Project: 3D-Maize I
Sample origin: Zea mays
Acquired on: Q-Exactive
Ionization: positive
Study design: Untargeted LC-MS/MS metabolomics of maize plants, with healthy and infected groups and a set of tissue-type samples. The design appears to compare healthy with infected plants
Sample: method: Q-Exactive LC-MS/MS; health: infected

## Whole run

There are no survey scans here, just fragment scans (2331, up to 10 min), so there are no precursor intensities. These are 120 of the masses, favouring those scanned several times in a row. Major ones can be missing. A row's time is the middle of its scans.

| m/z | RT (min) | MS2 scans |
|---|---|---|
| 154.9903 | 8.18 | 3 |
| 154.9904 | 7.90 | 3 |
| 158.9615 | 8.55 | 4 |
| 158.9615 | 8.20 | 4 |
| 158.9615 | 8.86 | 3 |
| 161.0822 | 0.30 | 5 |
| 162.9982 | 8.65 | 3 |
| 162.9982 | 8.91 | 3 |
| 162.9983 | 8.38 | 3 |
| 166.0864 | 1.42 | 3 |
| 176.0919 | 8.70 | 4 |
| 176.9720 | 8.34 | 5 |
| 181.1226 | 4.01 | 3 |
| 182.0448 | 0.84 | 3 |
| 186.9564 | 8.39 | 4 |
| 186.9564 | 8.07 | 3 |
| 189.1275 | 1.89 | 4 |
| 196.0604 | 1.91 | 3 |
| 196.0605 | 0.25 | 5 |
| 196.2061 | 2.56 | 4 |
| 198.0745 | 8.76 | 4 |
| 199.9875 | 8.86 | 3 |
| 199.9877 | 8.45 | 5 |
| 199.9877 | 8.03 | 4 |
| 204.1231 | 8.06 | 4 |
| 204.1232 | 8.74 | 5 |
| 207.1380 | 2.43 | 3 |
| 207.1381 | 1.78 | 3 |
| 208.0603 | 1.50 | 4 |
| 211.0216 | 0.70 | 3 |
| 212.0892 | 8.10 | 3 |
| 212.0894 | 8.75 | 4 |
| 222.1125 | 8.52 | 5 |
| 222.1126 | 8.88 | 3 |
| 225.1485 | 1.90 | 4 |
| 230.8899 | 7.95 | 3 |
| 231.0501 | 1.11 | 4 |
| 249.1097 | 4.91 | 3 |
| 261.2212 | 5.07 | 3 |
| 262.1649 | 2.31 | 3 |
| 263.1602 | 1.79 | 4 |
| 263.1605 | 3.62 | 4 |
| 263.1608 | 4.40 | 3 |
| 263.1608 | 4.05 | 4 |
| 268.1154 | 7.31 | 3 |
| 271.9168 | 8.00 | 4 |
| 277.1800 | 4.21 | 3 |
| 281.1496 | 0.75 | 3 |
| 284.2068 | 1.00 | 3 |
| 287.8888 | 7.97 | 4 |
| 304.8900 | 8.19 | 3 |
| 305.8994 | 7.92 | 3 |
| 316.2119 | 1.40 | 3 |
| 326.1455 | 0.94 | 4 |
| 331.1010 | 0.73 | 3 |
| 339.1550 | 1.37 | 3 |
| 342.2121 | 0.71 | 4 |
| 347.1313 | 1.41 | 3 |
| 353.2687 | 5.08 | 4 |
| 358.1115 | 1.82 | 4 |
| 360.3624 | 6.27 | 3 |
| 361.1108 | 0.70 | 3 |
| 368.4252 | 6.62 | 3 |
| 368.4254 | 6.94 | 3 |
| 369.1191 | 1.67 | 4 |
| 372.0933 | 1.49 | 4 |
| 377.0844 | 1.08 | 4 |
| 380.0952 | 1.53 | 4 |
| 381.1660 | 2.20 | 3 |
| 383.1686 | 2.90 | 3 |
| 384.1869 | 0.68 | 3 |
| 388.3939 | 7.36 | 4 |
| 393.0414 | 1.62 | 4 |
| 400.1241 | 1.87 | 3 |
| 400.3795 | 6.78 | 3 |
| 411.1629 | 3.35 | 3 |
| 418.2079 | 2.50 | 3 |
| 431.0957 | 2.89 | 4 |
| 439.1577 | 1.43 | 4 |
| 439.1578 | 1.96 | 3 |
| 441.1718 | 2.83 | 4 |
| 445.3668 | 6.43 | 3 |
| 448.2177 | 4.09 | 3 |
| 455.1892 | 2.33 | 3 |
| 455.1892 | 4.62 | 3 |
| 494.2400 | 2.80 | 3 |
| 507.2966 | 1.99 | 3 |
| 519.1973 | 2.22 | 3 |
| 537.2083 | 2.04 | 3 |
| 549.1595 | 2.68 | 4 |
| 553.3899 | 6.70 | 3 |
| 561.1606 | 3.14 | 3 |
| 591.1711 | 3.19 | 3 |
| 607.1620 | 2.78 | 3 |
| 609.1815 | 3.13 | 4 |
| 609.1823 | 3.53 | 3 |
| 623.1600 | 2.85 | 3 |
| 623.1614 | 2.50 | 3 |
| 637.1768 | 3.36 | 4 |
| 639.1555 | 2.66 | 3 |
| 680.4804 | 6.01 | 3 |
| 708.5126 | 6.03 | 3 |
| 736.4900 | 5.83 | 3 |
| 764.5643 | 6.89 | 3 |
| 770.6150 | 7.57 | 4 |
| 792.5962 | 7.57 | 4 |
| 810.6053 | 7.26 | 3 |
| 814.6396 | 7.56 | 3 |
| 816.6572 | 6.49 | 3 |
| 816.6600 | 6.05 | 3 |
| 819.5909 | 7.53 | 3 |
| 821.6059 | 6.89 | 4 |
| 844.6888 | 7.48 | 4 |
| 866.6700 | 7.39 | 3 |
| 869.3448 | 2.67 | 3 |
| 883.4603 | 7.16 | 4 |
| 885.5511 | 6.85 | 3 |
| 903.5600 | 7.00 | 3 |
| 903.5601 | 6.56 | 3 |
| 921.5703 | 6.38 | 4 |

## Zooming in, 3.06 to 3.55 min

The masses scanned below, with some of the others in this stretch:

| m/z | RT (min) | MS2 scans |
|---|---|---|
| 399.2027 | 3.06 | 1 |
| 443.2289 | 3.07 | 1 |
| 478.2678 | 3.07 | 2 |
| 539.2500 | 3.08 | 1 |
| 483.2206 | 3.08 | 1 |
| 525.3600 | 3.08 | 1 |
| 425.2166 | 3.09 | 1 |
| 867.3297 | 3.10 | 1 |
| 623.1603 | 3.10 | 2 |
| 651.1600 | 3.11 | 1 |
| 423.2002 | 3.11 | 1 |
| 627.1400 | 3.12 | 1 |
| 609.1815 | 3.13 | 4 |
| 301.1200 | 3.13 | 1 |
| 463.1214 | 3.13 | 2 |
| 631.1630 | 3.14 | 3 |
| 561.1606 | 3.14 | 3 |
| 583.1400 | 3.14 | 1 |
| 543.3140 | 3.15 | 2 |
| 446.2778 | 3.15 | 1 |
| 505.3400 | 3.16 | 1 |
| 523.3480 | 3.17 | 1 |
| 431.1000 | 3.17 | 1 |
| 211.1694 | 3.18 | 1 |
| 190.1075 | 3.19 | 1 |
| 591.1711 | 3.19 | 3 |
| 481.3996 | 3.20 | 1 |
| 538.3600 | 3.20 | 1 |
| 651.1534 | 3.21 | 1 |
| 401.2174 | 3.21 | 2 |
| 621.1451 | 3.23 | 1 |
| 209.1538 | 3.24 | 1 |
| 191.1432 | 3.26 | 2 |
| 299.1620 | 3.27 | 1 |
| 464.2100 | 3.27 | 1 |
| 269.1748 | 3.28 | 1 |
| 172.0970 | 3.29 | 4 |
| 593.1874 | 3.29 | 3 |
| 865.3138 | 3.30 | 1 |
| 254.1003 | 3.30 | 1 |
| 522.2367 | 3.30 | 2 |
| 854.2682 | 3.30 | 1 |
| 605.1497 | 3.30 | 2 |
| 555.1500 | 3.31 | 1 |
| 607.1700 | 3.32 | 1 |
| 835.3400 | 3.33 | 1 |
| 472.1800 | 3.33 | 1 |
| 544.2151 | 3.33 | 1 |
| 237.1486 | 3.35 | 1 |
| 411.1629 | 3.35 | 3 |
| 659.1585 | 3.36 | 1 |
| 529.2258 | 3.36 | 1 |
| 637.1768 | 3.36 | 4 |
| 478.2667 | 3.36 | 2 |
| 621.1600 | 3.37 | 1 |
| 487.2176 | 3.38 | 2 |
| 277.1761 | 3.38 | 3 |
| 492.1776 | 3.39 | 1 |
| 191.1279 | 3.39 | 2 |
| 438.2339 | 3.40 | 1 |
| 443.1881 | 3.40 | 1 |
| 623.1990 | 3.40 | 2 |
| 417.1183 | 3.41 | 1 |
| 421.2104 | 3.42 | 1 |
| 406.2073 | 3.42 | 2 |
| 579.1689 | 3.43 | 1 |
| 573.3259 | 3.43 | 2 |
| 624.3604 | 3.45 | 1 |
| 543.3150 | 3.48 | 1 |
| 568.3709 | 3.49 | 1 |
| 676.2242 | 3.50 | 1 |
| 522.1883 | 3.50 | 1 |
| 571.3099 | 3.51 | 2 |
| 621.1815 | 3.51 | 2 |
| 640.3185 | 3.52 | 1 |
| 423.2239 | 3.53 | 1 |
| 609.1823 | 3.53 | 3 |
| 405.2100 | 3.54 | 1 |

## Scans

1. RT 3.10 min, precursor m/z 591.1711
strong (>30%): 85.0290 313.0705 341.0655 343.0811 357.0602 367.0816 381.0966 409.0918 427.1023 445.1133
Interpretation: C28H31O14+; most likely C28H30O14 as [M+H]+. No structure assigned. (p = 0.95).
Possible structures for C28H30O14 [M+H]+ (probability):
- COc1cc(-c2cc(=O)c3c(O)c(C4OC(C)C(O)C(=O)C4OC4OC(C)C(O)C(O)C4O)c(O)cc3o2)ccc1O (in silico) (13%)
- other (87%)

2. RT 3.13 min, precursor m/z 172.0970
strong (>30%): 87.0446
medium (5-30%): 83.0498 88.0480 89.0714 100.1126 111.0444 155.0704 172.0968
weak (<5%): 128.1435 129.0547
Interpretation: Composition C8H14NO3+; not identified further. (p = 0.99)

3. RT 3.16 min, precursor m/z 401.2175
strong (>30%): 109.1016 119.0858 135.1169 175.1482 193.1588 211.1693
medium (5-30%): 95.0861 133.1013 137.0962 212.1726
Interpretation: C20H33O8+; most likely C20H32O8 as [M+H]+. No structure assigned. (p = 0.95)

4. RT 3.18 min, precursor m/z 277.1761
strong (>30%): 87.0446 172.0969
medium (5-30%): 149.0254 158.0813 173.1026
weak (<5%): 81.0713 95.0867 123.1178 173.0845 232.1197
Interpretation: Best ion formula, uncertain: C12H25N2O5+. (p = 0.90)

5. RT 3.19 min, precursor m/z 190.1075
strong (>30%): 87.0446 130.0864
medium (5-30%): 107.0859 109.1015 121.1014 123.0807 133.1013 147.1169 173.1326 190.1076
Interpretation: Composition C8H16NO4+; not identified further. (p = 1.00)

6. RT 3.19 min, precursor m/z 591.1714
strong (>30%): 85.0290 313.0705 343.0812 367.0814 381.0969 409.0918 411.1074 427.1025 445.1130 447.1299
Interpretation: C28H31O14+; most likely C28H30O14 as [M+H]+. No structure assigned. (p = 0.97). Class: Flavonoids.
Possible structures for C28H30O14 [M+H]+ (probability):
- COc1cc(-c2cc(=O)c3c(O)c(C4OC(C)C(O)C(=O)C4OC4OC(C)C(O)C(O)C4O)c(O)cc3o2)ccc1O (in silico) (13%)
- other (87%)

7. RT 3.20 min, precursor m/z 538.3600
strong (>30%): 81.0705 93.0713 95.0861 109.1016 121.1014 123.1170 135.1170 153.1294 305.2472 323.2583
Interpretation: Small ions: 123.1170 C9H15+, 121.1014 C9H13+, 109.1016 C8H13+, 95.0861 C7H11+, 81.0705 C6H9+.

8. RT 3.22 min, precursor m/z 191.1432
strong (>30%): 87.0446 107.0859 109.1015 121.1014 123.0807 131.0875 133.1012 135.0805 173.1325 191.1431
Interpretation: Composition C13H19O+; not identified further. (p = 1.00).
Possible structures for C13H18O [M+H]+ (probability):
- 4-(2,6,6-trimethylcyclohex-2-en-1-ylidene)but-3-en-2-one, CC(=O)C=C=C1C(C)=CCCC1(C)C (32%)
- 4-[(E)-but-2-enylidene]-3,5,5-trimethylcyclohex-2-en-1-one, CC=CC=C1C(C)=CC(=O)CC1(C)C (7%)
- other (61%)

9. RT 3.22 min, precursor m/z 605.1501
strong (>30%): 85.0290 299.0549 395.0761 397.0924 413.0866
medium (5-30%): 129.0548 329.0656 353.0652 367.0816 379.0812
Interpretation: C28H29O15+; most likely C28H28O15 as [M+H]+. No structure assigned. (p = 0.78)

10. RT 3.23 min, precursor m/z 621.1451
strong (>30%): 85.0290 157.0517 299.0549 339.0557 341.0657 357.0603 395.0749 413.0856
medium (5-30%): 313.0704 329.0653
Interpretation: C28H29O16+; most likely C28H28O16 as [M+H]+. No structure assigned. (p = 0.93)

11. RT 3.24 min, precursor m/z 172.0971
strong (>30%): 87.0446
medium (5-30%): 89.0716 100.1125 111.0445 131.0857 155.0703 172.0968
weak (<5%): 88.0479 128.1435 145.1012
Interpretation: Composition C8H14NO3+; not identified further. (p = 0.99)

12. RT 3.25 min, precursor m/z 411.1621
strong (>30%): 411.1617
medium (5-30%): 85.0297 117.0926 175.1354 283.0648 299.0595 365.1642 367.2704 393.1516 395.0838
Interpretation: Precursor loses H2O to 393.1516.

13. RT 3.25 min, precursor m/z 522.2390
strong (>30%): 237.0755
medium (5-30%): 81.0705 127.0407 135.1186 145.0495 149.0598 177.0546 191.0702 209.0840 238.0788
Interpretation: Small ions: 81.0705 C6H9+.

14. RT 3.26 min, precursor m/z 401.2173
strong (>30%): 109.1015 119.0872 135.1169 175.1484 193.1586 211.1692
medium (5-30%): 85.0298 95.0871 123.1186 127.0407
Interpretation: Small ions: 135.1169 C10H15+, 109.1015 C8H13+.

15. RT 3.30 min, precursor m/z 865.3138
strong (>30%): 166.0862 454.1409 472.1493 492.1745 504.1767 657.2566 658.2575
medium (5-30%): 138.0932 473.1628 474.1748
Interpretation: Unknown.

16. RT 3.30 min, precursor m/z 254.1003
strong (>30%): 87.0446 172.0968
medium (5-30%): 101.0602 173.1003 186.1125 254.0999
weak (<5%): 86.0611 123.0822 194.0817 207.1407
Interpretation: Tentatively 2-[acetyl(2-acetyloxyethyl)amino]ethyl acetate, CC(=O)OCCN(CCOC(C)=O)C(C)=O (C10H17NO5, [M+Na]+). (p = 0.63). Class: Carboxylic acids and derivatives.
Possible structures for C10H17NO5 [M+Na]+ (probability):
- 2-[acetyl(2-acetyloxyethyl)amino]ethyl acetate, CC(=O)OCCN(CCOC(C)=O)C(C)=O (63%)
- other (37%)

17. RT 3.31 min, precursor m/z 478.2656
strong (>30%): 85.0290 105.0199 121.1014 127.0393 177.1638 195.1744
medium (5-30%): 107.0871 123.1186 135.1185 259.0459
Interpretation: Best ion formula, uncertain: C22H40NO10+. This scan alone may not settle the call. (p = 0.73)

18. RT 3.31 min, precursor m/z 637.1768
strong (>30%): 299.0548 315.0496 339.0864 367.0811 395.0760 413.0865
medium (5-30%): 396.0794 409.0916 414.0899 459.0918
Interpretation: C29H33O16+; most likely C29H32O16 as [M+H]+. No structure assigned. (p = 0.99)

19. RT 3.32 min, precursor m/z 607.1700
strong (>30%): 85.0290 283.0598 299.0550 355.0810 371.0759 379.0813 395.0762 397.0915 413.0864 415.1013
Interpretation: Small ions: 85.0290 C4H5O2+.

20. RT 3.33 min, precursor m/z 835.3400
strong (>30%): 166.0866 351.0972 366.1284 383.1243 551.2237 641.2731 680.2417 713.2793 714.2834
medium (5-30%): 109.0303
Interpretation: Best ion formula, uncertain: C42H51N4O14+. This scan alone may not settle the call. (p = 0.74)

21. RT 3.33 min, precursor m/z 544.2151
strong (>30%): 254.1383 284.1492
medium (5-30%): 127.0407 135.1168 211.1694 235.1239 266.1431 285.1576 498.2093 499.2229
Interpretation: Precursor loses CH2O2 to 498.2093. Small ions: 135.1168 C10H15+.

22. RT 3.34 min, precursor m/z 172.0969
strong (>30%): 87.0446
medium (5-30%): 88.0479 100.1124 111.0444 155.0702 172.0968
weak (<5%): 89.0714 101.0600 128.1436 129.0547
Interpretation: Composition C8H14NO3+; not identified further. (p = 0.99)

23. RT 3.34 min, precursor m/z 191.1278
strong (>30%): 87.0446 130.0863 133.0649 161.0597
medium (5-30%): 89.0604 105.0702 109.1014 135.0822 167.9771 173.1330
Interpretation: C9H19O4+; most likely C9H18O4 as [M+H]+. No structure assigned. Much of the strong signal is not assigned to this ion.

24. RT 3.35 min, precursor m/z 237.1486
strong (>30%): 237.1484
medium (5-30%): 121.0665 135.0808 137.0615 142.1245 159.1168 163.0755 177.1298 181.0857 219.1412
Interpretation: Precursor loses C4H8 to 181.0857. Composition C14H21O3+; not identified further. This scan alone may not settle the call.

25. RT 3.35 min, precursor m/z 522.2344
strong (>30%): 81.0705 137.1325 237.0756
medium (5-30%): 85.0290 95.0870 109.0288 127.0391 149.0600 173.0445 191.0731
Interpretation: Small ions: 137.1325 C10H17+, 109.0288 C6H5O2+, 85.0290 C4H5O2+, 81.0705 C6H9+. Candidate ion formulas, none certain: C26H36NO10+, score 0.63.

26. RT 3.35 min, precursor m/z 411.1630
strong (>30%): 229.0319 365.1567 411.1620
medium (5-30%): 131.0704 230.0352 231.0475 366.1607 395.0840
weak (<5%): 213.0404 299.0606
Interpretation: Precursor loses CH2O2 to 365.1567. C18H28NaO9+; most likely C18H28O9 as [M+Na]+. No structure assigned. This ion alone may not settle the call. (p = 0.85)

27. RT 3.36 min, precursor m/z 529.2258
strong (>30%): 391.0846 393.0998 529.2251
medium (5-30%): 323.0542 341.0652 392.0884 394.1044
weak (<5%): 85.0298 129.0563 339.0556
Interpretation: C23H38NaO12+; most likely C23H38O12 as [M+Na]+. No structure assigned. This ion alone may not settle the call. (p = 0.91)

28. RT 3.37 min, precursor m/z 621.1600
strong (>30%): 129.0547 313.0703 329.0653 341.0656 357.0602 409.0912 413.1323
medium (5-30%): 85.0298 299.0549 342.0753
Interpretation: Best ion formula, uncertain: C32H29O13+. (p = 0.59)

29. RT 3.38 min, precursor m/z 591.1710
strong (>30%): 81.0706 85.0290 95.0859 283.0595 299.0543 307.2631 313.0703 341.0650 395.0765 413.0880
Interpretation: Best ion formula, uncertain: C28H31O14+. (p = 0.63)

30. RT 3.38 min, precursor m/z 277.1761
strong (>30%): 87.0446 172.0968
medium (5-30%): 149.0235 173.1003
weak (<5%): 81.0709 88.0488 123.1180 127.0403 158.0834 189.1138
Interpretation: Best ion formula, uncertain: C12H25N2O5+. (p = 0.90)

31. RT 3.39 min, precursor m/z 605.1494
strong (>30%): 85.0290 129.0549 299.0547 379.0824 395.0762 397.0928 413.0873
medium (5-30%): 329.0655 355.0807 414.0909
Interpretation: C28H29O15+; most likely C28H28O15 as [M+H]+. No structure assigned. (p = 0.75)

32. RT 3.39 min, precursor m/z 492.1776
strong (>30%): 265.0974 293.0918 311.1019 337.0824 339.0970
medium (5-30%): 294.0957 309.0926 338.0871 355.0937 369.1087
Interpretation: Best ion formula, uncertain: C26H26N3O7+. (p = 0.63)

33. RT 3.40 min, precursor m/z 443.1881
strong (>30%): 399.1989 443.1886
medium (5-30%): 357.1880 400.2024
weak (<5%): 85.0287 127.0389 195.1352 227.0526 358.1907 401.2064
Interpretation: C19H32NaO10+; most likely C19H32O10 as [M+Na]+. No structure assigned. (p = 0.96)

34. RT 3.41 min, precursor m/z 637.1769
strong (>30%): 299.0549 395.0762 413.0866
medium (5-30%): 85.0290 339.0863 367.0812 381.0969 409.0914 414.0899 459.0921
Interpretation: C29H33O16+; most likely C29H32O16 as [M+H]+. No structure assigned. (p = 0.99)

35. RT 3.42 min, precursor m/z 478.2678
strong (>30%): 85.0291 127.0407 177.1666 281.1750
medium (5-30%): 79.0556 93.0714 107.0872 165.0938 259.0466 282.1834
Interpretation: Small ions: 85.0291 C4H5O2+.

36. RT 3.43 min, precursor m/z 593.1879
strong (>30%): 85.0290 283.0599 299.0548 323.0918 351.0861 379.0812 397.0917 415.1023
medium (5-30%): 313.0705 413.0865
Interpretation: C28H33O14+; most likely C28H32O14 as [M+H]+. No structure assigned. (p = 0.96)

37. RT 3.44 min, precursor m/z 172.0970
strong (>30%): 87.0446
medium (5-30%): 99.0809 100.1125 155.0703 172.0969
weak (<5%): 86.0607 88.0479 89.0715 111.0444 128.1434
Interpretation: Composition C8H14NO3+; not identified further. (p = 0.99)

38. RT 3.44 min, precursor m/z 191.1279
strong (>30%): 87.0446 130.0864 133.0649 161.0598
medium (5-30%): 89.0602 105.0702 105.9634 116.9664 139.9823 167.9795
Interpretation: C9H19O4+; most likely C9H18O4 as [M+H]+. No structure assigned. Much of the strong signal is not assigned to this ion.

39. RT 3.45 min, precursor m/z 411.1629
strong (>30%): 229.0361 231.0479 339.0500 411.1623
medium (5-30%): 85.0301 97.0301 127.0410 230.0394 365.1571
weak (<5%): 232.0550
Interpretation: Precursor loses CH2O2 to 365.1571. C18H28NaO9+; most likely C18H28O9 as [M+Na]+. No structure assigned. This ion alone may not settle the call. (p = 0.85)

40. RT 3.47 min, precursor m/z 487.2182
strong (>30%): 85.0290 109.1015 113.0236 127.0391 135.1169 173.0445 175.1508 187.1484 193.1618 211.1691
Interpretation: Small ions: 135.1169 C10H15+, 113.0236 C5H5O3+, 109.1015 C8H13+, 85.0290 C4H5O2+.

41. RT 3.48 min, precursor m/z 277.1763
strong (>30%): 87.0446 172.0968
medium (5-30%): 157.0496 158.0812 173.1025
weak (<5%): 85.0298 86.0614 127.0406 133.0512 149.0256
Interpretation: Best ion formula, uncertain: C12H25N2O5+. (p = 0.90)

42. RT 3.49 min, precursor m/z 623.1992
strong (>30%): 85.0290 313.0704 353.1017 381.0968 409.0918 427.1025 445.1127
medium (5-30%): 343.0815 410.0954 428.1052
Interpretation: C29H35O15+; most likely C29H34O15 as [M+H]+. No structure assigned. (p = 0.77)

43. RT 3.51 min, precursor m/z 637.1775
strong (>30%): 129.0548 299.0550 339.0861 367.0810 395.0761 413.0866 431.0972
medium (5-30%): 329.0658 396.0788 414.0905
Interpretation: C29H33O16+; most likely C29H32O16 as [M+H]+. No structure assigned. (p = 0.99)

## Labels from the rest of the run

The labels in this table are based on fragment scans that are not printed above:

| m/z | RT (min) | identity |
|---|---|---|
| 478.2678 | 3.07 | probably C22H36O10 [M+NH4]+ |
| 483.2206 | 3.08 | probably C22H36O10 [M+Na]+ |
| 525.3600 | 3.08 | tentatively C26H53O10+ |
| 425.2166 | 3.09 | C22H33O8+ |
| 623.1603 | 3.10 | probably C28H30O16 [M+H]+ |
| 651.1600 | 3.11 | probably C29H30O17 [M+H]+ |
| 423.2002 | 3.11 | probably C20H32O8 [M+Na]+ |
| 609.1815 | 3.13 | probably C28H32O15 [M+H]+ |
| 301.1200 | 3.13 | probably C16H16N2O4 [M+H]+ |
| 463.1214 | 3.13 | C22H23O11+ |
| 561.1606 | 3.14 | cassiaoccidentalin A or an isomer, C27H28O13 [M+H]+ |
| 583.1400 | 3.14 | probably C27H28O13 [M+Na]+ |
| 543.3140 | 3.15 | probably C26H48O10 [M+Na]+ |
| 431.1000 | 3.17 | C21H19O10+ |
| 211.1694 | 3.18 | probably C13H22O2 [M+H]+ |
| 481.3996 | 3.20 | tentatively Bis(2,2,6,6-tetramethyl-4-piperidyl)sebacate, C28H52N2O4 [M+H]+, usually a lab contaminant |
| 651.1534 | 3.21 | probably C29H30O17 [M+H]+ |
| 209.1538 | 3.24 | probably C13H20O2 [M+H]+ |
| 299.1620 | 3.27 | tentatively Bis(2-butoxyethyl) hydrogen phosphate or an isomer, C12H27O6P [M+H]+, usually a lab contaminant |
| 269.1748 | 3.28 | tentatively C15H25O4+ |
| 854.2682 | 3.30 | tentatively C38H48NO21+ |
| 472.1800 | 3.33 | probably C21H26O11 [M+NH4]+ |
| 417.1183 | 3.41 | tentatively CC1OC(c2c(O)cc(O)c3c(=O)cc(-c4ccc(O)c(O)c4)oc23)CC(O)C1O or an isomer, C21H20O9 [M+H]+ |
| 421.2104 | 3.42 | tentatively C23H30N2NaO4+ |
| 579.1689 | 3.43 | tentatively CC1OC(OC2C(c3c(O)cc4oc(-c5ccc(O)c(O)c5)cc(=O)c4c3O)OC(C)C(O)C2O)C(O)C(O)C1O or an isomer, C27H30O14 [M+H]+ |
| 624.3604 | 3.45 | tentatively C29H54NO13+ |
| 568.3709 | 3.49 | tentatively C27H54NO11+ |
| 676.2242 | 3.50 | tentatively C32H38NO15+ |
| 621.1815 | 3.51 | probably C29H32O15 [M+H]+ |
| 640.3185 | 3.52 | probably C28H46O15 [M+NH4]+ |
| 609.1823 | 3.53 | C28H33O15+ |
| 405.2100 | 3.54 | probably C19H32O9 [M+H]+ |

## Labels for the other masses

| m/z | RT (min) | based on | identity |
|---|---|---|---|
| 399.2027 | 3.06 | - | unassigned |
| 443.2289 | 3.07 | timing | probably [M+H-H2O]+ of the molecule that gives 478.2678 (C22H36O10) |
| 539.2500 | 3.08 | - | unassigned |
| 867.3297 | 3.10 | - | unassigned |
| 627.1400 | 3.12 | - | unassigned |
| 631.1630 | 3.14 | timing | probably [M+Na]+ of the molecule that gives 609.1815 (C28H32O15) |
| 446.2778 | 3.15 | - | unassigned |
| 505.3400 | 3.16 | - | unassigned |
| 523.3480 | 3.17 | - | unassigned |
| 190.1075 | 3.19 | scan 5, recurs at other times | C8H16NO4+ (perhaps background, or a peak's tail) |
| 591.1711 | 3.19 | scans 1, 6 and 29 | probably C28H30O14 [M+H]+ |
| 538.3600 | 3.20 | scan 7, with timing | probably [M+NH4]+ of the molecule that gives 543.3140 (C26H48O10) |
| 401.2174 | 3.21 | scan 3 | probably C20H32O8 [M+H]+ |
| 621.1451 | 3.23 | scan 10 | probably C28H28O16 [M+H]+ |
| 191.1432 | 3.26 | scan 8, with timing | probably [M+H-H2O]+ of the molecule that gives 209.1538 (C13H20O2) |
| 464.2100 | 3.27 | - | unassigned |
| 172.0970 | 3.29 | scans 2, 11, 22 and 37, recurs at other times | C8H14NO3+ (perhaps background, or a peak's tail) |
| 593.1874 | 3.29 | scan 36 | probably C28H32O14 [M+H]+ |
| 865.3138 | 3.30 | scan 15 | unassigned |
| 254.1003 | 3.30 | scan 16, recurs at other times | tentatively 2-[acetyl(2-acetyloxyethyl)amino]ethyl acetate, C10H17NO5 [M+Na]+, usually a lab contaminant (perhaps background, or a peak's tail) |
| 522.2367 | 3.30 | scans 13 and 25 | unassigned |
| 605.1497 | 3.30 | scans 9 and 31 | probably C28H28O15 [M+H]+ |
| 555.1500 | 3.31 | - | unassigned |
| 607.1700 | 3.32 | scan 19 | unassigned |
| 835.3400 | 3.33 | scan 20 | tentatively C42H51N4O14+ |
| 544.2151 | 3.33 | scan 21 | unassigned |
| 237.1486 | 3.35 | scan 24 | probably C14H21O3+ |
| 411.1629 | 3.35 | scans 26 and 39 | probably C18H28O9 [M+Na]+ |
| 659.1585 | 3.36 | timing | probably [M+Na]+ of the molecule that gives 637.1768 (C29H32O16) |
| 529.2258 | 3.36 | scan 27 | probably C23H38O12 [M+Na]+ |
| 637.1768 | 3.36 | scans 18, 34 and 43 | probably C29H32O16 [M+H]+ |
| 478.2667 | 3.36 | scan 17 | tentatively C22H40NO10+ |
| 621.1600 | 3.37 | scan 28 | tentatively C32H29O13+ |
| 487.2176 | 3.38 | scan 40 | unassigned |
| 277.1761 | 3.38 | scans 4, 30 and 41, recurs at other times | tentatively C12H25N2O5+ (perhaps background, or a peak's tail) |
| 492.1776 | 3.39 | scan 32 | tentatively C26H26N3O7+ |
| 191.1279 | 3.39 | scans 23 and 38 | probably C9H18O4 [M+H]+ (the spectrum may be mixed) |
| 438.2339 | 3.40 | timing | probably [M+NH4]+ of the molecule that gives 443.1881 (C19H32O10) |
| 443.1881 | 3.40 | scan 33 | probably C19H32O10 [M+Na]+ |
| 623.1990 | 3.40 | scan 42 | probably C29H34O15 [M+H]+ |
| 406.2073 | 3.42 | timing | probably [M+NH4]+ of the molecule that gives 411.1629 (C18H28O9) |
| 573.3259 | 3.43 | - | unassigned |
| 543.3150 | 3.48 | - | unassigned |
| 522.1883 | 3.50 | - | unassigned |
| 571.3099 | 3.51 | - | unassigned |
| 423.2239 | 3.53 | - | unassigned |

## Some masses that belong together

- At 3.07 min, 2 masses probably come from one molecule, C22H36O10: 478.2678 [M+NH4]+ and 443.2289 [M+H-H2O]+.
- At 3.13 min, 2 masses probably come from one molecule, C28H32O15: 609.1815 [M+H]+ and 631.1630 [M+Na]+.
- At 3.15 min, 2 masses probably come from one molecule, C26H48O10: 543.3140 [M+Na]+ and 538.3600 [M+NH4]+.
- At 3.24 min, 2 masses probably come from one molecule, C13H20O2: 209.1538 [M+H]+ and 191.1432 [M+H-H2O]+.
- At 3.35 min, 2 masses probably come from one molecule, C18H28O9: 411.1629 [M+Na]+ and 406.2073 [M+NH4]+.
- At 3.36 min, 2 masses probably come from one molecule, C29H32O16: 637.1768 [M+H]+ and 659.1585 [M+Na]+.
- At 3.40 min, 2 masses probably come from one molecule, C19H32O10: 443.1881 [M+Na]+ and 438.2339 [M+NH4]+.